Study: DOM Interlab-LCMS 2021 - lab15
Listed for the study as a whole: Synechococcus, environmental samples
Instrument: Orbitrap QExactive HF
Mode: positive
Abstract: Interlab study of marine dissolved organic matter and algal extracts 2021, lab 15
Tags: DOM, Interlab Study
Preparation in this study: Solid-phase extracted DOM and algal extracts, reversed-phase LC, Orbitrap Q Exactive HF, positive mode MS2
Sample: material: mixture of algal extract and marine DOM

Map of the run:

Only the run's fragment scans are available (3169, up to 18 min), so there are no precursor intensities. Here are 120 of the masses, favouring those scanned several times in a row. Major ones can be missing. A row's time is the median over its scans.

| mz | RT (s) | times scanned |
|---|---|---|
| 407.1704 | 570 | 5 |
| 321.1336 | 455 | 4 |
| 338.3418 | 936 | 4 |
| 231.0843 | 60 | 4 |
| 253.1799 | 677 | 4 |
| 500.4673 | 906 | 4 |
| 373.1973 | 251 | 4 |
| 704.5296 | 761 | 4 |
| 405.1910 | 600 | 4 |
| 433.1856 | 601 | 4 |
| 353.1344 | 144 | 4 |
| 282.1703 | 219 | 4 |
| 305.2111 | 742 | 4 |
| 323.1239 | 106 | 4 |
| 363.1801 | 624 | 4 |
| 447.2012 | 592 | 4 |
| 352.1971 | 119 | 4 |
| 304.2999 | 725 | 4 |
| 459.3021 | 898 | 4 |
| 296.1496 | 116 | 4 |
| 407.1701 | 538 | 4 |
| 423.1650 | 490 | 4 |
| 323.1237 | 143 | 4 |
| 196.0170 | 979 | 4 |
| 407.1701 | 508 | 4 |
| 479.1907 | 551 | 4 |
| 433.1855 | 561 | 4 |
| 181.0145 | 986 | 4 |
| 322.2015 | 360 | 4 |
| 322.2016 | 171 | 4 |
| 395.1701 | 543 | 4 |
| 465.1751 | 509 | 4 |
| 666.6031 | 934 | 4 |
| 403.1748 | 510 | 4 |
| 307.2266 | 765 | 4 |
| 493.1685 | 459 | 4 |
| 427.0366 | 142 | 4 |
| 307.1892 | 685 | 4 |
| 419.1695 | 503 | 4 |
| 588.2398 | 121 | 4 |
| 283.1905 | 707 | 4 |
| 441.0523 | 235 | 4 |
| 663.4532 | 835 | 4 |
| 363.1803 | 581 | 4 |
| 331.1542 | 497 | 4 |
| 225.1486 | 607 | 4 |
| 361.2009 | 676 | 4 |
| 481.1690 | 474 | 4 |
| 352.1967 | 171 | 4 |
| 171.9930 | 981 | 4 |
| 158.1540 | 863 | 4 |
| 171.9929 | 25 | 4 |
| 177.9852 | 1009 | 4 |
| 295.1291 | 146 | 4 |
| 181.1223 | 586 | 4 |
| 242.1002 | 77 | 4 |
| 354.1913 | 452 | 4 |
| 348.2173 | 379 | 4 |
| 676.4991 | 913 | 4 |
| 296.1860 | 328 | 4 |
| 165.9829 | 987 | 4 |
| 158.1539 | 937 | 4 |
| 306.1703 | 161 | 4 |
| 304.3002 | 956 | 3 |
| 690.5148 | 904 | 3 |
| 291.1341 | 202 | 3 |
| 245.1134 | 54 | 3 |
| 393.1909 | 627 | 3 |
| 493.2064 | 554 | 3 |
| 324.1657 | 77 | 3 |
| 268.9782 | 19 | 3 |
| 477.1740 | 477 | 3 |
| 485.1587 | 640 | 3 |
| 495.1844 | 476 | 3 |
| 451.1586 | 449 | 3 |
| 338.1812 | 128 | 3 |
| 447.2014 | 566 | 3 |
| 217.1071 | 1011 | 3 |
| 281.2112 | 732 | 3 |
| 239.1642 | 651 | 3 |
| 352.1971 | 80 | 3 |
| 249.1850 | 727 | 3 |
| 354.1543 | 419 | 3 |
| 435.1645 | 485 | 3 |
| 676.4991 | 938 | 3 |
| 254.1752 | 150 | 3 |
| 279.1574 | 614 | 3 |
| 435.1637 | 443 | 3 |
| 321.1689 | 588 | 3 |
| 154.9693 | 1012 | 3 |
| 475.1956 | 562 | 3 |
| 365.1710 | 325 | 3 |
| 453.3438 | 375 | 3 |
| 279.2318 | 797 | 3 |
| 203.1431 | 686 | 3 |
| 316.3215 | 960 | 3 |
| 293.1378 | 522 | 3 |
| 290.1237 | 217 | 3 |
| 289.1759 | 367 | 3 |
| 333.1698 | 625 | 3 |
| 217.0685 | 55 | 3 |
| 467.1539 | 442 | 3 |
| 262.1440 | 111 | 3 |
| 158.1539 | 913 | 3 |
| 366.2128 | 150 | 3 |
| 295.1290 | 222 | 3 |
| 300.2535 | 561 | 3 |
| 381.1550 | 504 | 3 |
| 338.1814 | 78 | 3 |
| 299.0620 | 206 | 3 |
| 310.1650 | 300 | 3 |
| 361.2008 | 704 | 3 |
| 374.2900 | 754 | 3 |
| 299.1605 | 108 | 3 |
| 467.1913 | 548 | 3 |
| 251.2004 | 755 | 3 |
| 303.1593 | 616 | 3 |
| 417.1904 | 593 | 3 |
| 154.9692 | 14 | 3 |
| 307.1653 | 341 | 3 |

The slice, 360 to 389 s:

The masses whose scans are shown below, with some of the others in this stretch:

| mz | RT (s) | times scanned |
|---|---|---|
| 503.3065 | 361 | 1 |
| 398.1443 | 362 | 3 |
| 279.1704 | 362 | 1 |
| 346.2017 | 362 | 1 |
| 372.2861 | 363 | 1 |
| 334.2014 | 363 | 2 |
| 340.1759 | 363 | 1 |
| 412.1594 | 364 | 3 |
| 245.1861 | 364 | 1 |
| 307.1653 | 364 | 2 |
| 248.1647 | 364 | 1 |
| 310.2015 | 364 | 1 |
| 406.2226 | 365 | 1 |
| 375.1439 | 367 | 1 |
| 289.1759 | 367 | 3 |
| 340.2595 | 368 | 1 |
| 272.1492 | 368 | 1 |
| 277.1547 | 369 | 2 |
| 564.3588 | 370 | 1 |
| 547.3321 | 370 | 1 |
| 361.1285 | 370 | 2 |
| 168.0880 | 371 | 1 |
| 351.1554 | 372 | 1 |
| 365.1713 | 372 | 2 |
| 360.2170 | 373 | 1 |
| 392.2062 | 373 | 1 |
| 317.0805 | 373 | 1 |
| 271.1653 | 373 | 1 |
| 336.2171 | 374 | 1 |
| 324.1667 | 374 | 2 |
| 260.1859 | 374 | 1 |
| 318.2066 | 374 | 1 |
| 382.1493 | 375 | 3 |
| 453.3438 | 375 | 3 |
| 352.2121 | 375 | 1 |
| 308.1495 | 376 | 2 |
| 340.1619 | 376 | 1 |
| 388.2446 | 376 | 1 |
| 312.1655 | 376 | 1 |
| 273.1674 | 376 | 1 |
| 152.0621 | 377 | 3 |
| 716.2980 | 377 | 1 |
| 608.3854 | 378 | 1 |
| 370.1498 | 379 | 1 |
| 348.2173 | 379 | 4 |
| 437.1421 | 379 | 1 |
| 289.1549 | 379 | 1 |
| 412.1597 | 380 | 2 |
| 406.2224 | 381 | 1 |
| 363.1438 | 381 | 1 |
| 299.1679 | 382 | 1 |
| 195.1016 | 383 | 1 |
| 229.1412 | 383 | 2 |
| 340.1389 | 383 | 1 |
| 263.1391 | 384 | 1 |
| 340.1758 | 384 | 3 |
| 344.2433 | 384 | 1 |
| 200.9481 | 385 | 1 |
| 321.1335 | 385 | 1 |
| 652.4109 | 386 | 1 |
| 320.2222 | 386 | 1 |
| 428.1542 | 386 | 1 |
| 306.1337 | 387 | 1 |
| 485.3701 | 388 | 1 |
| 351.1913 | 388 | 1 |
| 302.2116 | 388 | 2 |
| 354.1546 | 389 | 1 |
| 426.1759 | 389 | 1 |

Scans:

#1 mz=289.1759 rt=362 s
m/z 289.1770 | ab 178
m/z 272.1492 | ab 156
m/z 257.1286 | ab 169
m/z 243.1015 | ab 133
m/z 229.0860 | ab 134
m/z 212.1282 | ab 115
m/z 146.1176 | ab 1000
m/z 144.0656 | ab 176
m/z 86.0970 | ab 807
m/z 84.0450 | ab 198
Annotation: Ion C13H25N2O5+, likely [M+H]+ of C13H24N2O5; structure open. Estimated probability 0.93. Likely class: Carboxylic acids and derivatives.
Assigned peaks:
84.0450: C4H6NO+
86.0970: C5H12N+
144.0656: C6H10NO3+
146.1176: C7H16NO2+
212.1282: C11H18NO3+ loss of C2H7NO2
272.1492: C13H22NO5+ loss of NH3
289.1770: C13H25N2O5+ precursor

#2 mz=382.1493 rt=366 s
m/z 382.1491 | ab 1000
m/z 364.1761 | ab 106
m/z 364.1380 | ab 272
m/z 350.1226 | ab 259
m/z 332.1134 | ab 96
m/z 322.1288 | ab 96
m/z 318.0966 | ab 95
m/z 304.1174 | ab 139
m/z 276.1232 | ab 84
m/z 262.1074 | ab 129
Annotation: Best ion formula, uncertain: C18H24NO8+. This ion alone may not settle the call. Estimated probability 0.54.
Assigned peaks:
262.1074: C14H16NO4+
276.1232: C15H18NO4+
322.1288: C16H20NO6+ loss of C2H4O2
332.1134: C17H18NO6+
382.1491: C18H24NO8+ precursor

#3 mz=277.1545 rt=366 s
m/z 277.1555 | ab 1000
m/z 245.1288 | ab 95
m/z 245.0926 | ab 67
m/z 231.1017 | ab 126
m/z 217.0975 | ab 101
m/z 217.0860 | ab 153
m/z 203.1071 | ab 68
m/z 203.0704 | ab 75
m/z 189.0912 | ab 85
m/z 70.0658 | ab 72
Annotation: Best ion formula, uncertain: C15H21N2O3+. The call may need more than this one scan. Estimated probability 0.78.
Assigned peaks:
70.0658: C4H8N+
189.0912: C12H13O2+ loss of C3H8N2O
203.0704: C12H11O3+ loss of C3H10N2
203.1071: C13H15O2+ loss of C2H6N2O
217.0860: C13H13O3+ loss of C2H8N2
217.0975: C12H13N2O2+ loss of C3H8O
231.1017: C14H15O3+ loss of CH6N2
245.1288: C14H17N2O2+ loss of CH4O
277.1555: C15H21N2O3+ precursor

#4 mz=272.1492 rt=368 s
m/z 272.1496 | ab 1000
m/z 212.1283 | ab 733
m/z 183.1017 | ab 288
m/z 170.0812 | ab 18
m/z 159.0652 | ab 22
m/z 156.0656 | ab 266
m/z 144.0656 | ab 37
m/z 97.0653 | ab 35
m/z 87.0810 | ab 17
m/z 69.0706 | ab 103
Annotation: Appears at about the same time as scan 1, and together they fit one molecule, C13H24N2O5, as [M+H]+ there and [M+H-NH3]+ here. That would make the ion C13H22NO5+.
Assigned peaks:
69.0706: C5H9+
97.0653: C6H9O+
144.0656: C6H10NO3+
156.0656: C7H10NO3+
183.1017: C10H15O3+ loss of C3H7NO2
212.1283: C11H18NO3+ loss of C2H4O2
272.1496: C13H22NO5+ precursor

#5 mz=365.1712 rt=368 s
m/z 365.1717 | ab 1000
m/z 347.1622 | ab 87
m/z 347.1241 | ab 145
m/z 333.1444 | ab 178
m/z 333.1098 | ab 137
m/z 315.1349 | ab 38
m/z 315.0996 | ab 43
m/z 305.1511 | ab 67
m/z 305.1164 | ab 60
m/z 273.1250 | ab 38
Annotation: Losses from the precursor: H2O to 347.1622, C2H4O2 to 305.1511.

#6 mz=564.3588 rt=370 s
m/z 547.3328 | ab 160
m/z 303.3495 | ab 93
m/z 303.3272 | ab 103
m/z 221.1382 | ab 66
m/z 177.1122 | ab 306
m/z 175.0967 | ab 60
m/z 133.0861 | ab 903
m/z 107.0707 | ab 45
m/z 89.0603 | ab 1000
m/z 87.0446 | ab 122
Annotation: Level 3: C24H50O13 | [M+NH4]+ | dodecaethylene glycol or isomer | OCCOCCOCCOCCOCCOCCOCCOCCOCCOCCOCCOCCO. Belongs to Organic oxygen compounds / Organooxygen compounds.
Assigned peaks:
87.0446: C4H7O2+
89.0603: C4H9O2+
133.0861: C6H13O3+
175.0967: C8H15O4+
177.1122: C8H17O4+
221.1382: C10H21O5+
547.3328: C24H51O13+ loss of NH3

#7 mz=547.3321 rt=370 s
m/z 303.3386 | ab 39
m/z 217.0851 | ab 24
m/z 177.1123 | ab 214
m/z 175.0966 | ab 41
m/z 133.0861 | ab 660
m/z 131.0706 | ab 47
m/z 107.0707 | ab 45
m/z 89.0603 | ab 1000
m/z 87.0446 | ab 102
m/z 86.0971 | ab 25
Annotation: Appears at about the same time as scan 6, and the two masses fit one molecule, C24H50O13, as [M+NH4]+ there and [M+H]+ here. [M+H]+ of C24H50O13, probably dodecaethylene glycol, OCCOCCOCCOCCOCCOCCOCCOCCOCCOCCOCCOCCO. Estimated probability 0.83.
Assigned peaks:
87.0446: C4H7O2+
89.0603: C4H9O2+ (*CCOCCO)
107.0707: C4H11O3+ (*OCCOCCO)
131.0706: C6H11O3+
133.0861: C6H13O3+ (*CCOCCOCCO)
175.0966: C8H15O4+
177.1123: C8H17O4+ (*CCOCCOCCOCCO)
Structure candidates for C24H50O13 [M+H]+, most likely first:
83% dodecaethylene glycol, OCCOCCOCCOCCOCCOCCOCCOCCOCCOCCOCCOCCO
17% other

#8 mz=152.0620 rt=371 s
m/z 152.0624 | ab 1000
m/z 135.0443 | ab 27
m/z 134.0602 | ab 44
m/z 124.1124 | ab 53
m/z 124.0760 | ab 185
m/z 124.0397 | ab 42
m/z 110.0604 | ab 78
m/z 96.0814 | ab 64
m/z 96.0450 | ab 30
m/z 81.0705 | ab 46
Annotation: Unknown.

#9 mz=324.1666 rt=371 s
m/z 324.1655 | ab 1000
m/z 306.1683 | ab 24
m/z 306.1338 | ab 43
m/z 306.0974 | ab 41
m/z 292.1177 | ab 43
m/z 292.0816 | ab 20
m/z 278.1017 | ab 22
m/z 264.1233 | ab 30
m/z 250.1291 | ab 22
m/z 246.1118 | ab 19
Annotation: Reads as metal adduct ion. Estimated probability 0.64.

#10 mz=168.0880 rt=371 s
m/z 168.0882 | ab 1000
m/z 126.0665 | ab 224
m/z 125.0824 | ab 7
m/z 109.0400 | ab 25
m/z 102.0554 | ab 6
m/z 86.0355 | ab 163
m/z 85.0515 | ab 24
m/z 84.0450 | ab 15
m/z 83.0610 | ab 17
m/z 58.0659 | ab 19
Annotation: Ion C6H10N5O+, likely [M+H]+ of C6H9N5O; structure open. Estimated probability 0.97. Likely class: Triazines.
Assigned peaks:
58.0659: C3H8N+
83.0610: C4H7N2+ loss of C2H3N3O
84.0450: C4H6NO+ loss of C2H4N4
109.0400: C5H5N2O+ loss of CH5N3
126.0665: C5H8N3O+ loss of CH2N2
168.0882: C6H10N5O+ precursor
Structure candidates for C6H9N5O [M+H]+, most likely first:
43% n-cyclopropylammeline, Nc1nc(O)nc(NC2CC2)n1
6% 6-amino-4-(prop-2-enylamino)-1H-1,3,5-triazin-2-one, C=CCNc1nc(N)[nH]c(=O)n1
51% other

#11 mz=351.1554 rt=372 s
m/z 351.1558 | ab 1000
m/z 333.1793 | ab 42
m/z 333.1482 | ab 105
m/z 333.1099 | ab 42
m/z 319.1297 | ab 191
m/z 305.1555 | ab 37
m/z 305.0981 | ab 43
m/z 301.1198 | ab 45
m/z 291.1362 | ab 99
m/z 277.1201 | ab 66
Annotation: Losses from the precursor: CH4O to 319.1297, C2H4O2 to 291.1362.

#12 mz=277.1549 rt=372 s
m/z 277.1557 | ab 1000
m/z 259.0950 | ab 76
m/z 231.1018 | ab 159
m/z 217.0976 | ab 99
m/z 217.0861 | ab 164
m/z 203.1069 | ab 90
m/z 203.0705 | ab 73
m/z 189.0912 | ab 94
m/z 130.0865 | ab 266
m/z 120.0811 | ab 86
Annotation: Best ion formula, uncertain: C15H21N2O3+. A better scan would help confirm this. Estimated probability 0.77.
Assigned peaks:
120.0811: C8H10N+
130.0865: C6H12NO2+
189.0912: C12H13O2+ loss of C3H8N2O
203.0705: C12H11O3+ loss of C3H10N2
203.1069: C13H15O2+ loss of C2H6N2O
217.0861: C13H13O3+ loss of C2H8N2
217.0976: C12H13N2O2+ loss of C3H8O
231.1018: C14H15O3+ loss of CH6N2
277.1557: C15H21N2O3+ precursor

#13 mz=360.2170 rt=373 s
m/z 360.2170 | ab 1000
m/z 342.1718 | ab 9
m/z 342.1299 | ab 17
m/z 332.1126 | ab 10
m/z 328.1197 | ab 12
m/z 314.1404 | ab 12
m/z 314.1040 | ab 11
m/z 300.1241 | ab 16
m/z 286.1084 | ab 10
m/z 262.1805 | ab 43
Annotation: Best ion formula, uncertain: C21H30NO4+.

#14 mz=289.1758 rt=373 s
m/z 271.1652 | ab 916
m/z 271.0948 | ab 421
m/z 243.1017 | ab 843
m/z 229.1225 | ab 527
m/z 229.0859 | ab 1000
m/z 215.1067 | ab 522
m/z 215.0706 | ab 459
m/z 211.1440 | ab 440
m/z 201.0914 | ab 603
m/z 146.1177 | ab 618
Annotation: Composition C13H25N2O5+; not identified further. A better scan would help confirm this.

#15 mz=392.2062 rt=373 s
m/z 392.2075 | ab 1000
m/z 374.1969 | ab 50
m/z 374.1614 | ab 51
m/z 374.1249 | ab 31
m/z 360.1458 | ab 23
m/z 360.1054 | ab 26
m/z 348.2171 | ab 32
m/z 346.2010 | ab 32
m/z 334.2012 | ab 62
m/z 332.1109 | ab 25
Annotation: Losses from the precursor: H2O to 374.1969, CO2 to 348.2171, CH2O2 to 346.2010.

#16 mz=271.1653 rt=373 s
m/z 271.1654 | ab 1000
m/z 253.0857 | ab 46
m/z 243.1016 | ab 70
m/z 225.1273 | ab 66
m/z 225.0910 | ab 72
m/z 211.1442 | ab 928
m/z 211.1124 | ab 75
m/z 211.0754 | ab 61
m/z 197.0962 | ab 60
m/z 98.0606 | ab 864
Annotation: Best ion formula, uncertain: C13H23N2O4+. This ion alone may not settle the call. Estimated probability 0.83.
Assigned peaks:
98.0606: C5H8NO+
211.1442: C11H19N2O2+ loss of C2H4O2
271.1654: C13H23N2O4+ precursor

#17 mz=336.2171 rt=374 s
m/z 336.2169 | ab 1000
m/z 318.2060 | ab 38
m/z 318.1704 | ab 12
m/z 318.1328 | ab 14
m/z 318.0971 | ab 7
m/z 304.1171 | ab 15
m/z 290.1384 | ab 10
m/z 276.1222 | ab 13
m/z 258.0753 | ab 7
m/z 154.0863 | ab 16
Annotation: Best ion formula, uncertain: C19H30NO4+.

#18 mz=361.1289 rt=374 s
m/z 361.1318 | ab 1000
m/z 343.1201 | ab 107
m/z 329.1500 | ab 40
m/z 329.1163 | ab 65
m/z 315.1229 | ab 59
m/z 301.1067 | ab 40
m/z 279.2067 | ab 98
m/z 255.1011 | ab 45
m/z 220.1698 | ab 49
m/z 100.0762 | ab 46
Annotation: Reads as metal adduct ion. Estimated probability 0.50.

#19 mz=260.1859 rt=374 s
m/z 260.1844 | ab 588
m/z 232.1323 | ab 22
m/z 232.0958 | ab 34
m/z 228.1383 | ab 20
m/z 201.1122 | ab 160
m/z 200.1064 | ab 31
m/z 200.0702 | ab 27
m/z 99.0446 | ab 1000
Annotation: Losses from the precursor: C3H9N to 201.1122. Ranked ion formulas (unconfirmed): C13H26NO4+, score 0.60. Under C13H26NO4+: fragment formulas: 201.1122 C10H17O4+, 99.0446 C5H7O2+.

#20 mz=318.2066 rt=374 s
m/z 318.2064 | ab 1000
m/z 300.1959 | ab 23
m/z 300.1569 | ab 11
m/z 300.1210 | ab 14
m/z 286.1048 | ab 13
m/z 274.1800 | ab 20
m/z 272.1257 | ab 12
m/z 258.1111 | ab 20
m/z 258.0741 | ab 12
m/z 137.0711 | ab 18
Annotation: Best ion formula, uncertain: C19H28NO3+.

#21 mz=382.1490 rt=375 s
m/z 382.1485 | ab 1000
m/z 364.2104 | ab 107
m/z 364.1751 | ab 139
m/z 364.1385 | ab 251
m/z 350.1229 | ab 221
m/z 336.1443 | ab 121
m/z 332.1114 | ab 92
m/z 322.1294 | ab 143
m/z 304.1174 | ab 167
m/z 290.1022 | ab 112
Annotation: Losses from the precursor: H2O to 364.1385, CH4O to 350.1229, CH2O2 to 336.1443, C2H4O2 to 322.1294.

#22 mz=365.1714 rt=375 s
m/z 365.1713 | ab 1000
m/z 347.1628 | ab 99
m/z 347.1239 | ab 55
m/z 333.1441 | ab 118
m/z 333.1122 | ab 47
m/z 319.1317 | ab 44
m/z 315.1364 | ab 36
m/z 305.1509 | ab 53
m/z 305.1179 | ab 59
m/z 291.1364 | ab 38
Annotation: Best ion formula, uncertain: C21H26NaO4+. This ion alone may not settle the call. Estimated probability 0.61.
Assigned peaks:
291.1364: C18H20NaO2+ loss of C3H6O2
319.1317: C19H20NaO3+ loss of C2H6O
347.1628: C21H24NaO3+ loss of H2O
365.1713: C21H26NaO4+ precursor

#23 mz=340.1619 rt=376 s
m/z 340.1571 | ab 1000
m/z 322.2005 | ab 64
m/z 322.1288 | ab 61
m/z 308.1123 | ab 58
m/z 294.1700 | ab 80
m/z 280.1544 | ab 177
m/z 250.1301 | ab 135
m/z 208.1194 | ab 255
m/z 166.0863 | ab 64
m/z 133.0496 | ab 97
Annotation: Losses from the precursor: C5H8O4 to 208.1194. Low-mass fragments fit 133.0496 C5H9O4+.

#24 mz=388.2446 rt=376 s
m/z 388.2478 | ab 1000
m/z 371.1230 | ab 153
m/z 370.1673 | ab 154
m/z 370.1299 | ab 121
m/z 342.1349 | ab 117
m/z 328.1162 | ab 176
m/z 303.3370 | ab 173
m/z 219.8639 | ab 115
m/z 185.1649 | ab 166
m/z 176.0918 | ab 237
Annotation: Best ion formula, uncertain: C18H34N3O6+. A better scan would help confirm this.

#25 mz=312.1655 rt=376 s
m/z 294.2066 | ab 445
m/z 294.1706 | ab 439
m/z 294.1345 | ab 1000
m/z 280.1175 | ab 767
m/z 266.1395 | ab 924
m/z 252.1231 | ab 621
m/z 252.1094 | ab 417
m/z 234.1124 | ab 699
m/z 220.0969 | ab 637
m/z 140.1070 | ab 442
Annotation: Best ion formula, uncertain: C12H26NO8+. The call may need more than this one scan.

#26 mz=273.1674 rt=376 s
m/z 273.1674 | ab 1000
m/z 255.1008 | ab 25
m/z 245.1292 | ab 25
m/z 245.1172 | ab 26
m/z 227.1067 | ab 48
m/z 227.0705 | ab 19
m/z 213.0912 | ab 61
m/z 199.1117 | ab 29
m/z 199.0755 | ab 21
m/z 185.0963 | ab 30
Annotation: Unknown.

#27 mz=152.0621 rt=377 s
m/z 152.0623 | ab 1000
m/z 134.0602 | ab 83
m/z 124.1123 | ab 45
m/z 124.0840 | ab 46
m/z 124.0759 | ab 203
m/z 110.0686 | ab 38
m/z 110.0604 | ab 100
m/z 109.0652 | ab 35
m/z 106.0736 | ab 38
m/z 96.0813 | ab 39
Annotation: Not annotated.

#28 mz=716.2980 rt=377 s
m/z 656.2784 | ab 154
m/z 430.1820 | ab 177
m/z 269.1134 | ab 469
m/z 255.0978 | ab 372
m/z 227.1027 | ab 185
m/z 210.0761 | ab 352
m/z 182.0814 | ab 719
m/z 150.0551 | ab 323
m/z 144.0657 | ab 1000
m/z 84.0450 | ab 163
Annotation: Best ion formula, uncertain: C30H46N5O15+. Estimated probability 0.54.
Assigned peaks:
84.0450: C4H6NO+
144.0657: C6H10NO3+
150.0551: C8H8NO2+
182.0814: C9H12NO3+
210.0761: C10H12NO4+
227.1027: C10H15N2O4+
255.0978: C11H15N2O5+
269.1134: C12H17N2O5+
430.1820: C18H28N3O9+
656.2784: C28H42N5O13+ loss of C2H4O2

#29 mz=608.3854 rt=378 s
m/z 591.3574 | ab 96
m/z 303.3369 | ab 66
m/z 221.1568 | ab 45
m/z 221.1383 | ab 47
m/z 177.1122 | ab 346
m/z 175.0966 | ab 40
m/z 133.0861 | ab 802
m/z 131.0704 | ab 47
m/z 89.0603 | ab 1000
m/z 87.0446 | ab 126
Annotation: C26H54O14, [M+NH4]+: HO-PEG13-OH or an isomer (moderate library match). OCCOCCOCCOCCOCCOCCOCCOCCOCCOCCOCCOCCOCCO.
Assigned peaks:
87.0446: C4H7O2+
89.0603: C4H9O2+
133.0861: C6H13O3+
177.1122: C8H17O4+
221.1383: C10H21O5+

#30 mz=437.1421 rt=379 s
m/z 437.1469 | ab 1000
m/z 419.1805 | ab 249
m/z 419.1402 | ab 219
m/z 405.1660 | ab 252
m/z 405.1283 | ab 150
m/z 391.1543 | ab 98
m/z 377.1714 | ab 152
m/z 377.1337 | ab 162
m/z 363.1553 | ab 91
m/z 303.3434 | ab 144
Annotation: Unassigned.

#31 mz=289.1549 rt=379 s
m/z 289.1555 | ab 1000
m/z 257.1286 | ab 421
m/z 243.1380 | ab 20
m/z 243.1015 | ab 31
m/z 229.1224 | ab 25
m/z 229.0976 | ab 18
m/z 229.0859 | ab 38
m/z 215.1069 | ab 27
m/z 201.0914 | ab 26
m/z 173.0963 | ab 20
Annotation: Ion C16H21N2O3+, likely [M+H]+ of C16H20N2O3; structure open. Estimated probability 0.78.
Assigned peaks:
173.0963: C12H13O+
201.0914: C13H13O2+ loss of C3H8N2O
215.1069: C14H15O2+ loss of C2H6N2O
229.0859: C14H13O3+ loss of C2H8N2
229.0976: C13H13N2O2+ loss of C3H8O
229.1224: C15H17O2+ loss of CH4N2O
243.1015: C15H15O3+ loss of CH6N2
257.1286: C15H17N2O2+ loss of CH4O
289.1555: C16H21N2O3+ precursor
Structure candidates for C16H20N2O3 [M+H]+, most likely first:
6% COC(=O)c1ccc(C)cc1C1=NC(C)(C(C)C)C(=O)N1
4% Imazamethabenz methyl (meta), COC(=O)c1cc(C)ccc1C1=NC(C)(C(C)C)C(=O)N1
90% other

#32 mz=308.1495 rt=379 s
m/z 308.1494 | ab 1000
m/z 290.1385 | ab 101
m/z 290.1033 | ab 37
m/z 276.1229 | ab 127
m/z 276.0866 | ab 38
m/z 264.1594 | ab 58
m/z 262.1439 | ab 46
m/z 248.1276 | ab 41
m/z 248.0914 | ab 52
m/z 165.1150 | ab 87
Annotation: Composition C16H22NO5+; not identified further. Estimated probability 1.00.
Assigned peaks:
165.1150: C10H15NO+•
248.0914: C13H14NO4+ loss of C3H8O
262.1439: C15H20NO3+ loss of CH2O2
264.1594: C15H22NO3+ loss of CO2
276.1229: C15H18NO4+ loss of CH4O
290.1385: C16H20NO4+ loss of H2O
308.1494: C16H22NO5+ precursor

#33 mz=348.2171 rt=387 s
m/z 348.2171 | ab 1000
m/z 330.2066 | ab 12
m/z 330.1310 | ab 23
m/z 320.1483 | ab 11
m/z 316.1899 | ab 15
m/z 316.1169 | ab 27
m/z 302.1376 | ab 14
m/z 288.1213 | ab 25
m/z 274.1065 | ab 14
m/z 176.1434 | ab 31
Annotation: Composition C20H30NO4+; not identified further. A better scan would help confirm this.

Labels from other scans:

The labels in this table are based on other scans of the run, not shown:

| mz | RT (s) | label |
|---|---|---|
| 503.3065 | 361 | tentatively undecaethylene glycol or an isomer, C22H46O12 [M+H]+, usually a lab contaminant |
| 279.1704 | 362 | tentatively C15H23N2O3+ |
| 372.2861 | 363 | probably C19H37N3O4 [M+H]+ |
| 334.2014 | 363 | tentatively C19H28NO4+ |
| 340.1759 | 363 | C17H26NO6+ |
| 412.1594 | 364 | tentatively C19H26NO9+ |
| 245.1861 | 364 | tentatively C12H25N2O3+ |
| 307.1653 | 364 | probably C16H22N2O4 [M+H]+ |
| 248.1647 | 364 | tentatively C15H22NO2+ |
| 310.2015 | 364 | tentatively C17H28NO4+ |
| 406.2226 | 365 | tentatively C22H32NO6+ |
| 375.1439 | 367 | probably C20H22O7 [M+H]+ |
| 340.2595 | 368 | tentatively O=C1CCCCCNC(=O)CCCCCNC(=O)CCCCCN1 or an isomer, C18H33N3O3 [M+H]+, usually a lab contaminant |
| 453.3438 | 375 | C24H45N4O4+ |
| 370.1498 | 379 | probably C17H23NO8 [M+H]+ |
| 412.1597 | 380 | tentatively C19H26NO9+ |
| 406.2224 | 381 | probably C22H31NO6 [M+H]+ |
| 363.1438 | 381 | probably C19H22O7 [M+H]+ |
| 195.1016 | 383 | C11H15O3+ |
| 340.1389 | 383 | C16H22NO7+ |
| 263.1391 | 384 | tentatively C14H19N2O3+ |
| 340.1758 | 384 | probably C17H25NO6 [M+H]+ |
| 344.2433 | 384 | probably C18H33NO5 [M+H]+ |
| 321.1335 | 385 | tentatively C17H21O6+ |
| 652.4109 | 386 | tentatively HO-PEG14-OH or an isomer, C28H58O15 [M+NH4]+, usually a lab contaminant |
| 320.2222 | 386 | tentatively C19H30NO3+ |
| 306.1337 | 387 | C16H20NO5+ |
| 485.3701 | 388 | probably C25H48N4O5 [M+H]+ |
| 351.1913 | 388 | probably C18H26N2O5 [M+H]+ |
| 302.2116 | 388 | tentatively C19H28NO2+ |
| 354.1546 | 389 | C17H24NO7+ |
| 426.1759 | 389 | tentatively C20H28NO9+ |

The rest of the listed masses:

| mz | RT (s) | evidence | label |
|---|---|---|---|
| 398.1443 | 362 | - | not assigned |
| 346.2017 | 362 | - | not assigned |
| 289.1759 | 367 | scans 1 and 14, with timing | probably [M+NH4]+ of the molecule that gives 272.1492 (C13H21NO5) |
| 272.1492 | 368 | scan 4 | probably C13H21NO5 [M+H]+ |
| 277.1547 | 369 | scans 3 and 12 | tentatively C15H21N2O3+ |
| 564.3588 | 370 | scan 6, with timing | probably [M+NH4]+ of the molecule that gives 547.3321 (likely dodecaethylene glycol), usually a lab contaminant |
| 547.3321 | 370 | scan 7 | likely dodecaethylene glycol, C24H50O13 [M+H]+, usually a lab contaminant |
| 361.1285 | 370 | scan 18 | probably a metal adduct ion |
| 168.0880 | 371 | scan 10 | probably C6H9N5O [M+H]+ |
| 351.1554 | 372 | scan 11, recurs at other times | not assigned (perhaps background, or a peak's tail) |
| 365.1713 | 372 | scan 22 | tentatively C21H26NaO4+ |
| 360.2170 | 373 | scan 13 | tentatively C21H30NO4+ |
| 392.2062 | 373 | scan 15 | not assigned |
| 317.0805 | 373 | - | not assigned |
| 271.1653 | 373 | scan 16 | tentatively C13H23N2O4+ |
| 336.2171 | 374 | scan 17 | tentatively C19H30NO4+ |
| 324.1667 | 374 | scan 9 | probably a metal adduct ion |
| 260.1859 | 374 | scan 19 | not assigned |
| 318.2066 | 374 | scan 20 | tentatively C19H28NO3+ |
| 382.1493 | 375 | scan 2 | tentatively C18H24NO8+ |
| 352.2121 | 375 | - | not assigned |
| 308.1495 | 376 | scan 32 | C16H22NO5+ |
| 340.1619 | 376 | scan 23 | not assigned |
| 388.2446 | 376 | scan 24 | tentatively C18H34N3O6+ |
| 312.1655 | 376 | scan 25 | tentatively C12H26NO8+, in a PEG-type series, so probably a contaminant |
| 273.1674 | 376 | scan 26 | not assigned |
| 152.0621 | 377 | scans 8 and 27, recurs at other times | not assigned (perhaps background, or a peak's tail) |
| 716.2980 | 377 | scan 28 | tentatively C30H46N5O15+ |
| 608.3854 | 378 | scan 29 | tentatively HO-PEG13-OH or an isomer, C26H54O14 [M+NH4]+, usually a lab contaminant |
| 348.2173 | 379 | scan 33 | probably C20H30NO4+ |
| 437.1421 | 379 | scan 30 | not assigned |
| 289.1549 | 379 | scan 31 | probably C16H20N2O3 [M+H]+ |
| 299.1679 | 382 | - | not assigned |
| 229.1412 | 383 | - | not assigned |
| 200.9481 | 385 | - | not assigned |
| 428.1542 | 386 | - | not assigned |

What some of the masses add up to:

- At 368 s, 2 masses probably come from one molecule, C13H21NO5: 272.1492 [M+H]+ and 289.1759 [M+NH4]+.
- At 370 s, 2 masses probably come from one molecule, likely dodecaethylene glycol (C24H50O13), usually a lab contaminant: 547.3321 [M+H]+ and 564.3588 [M+NH4]+.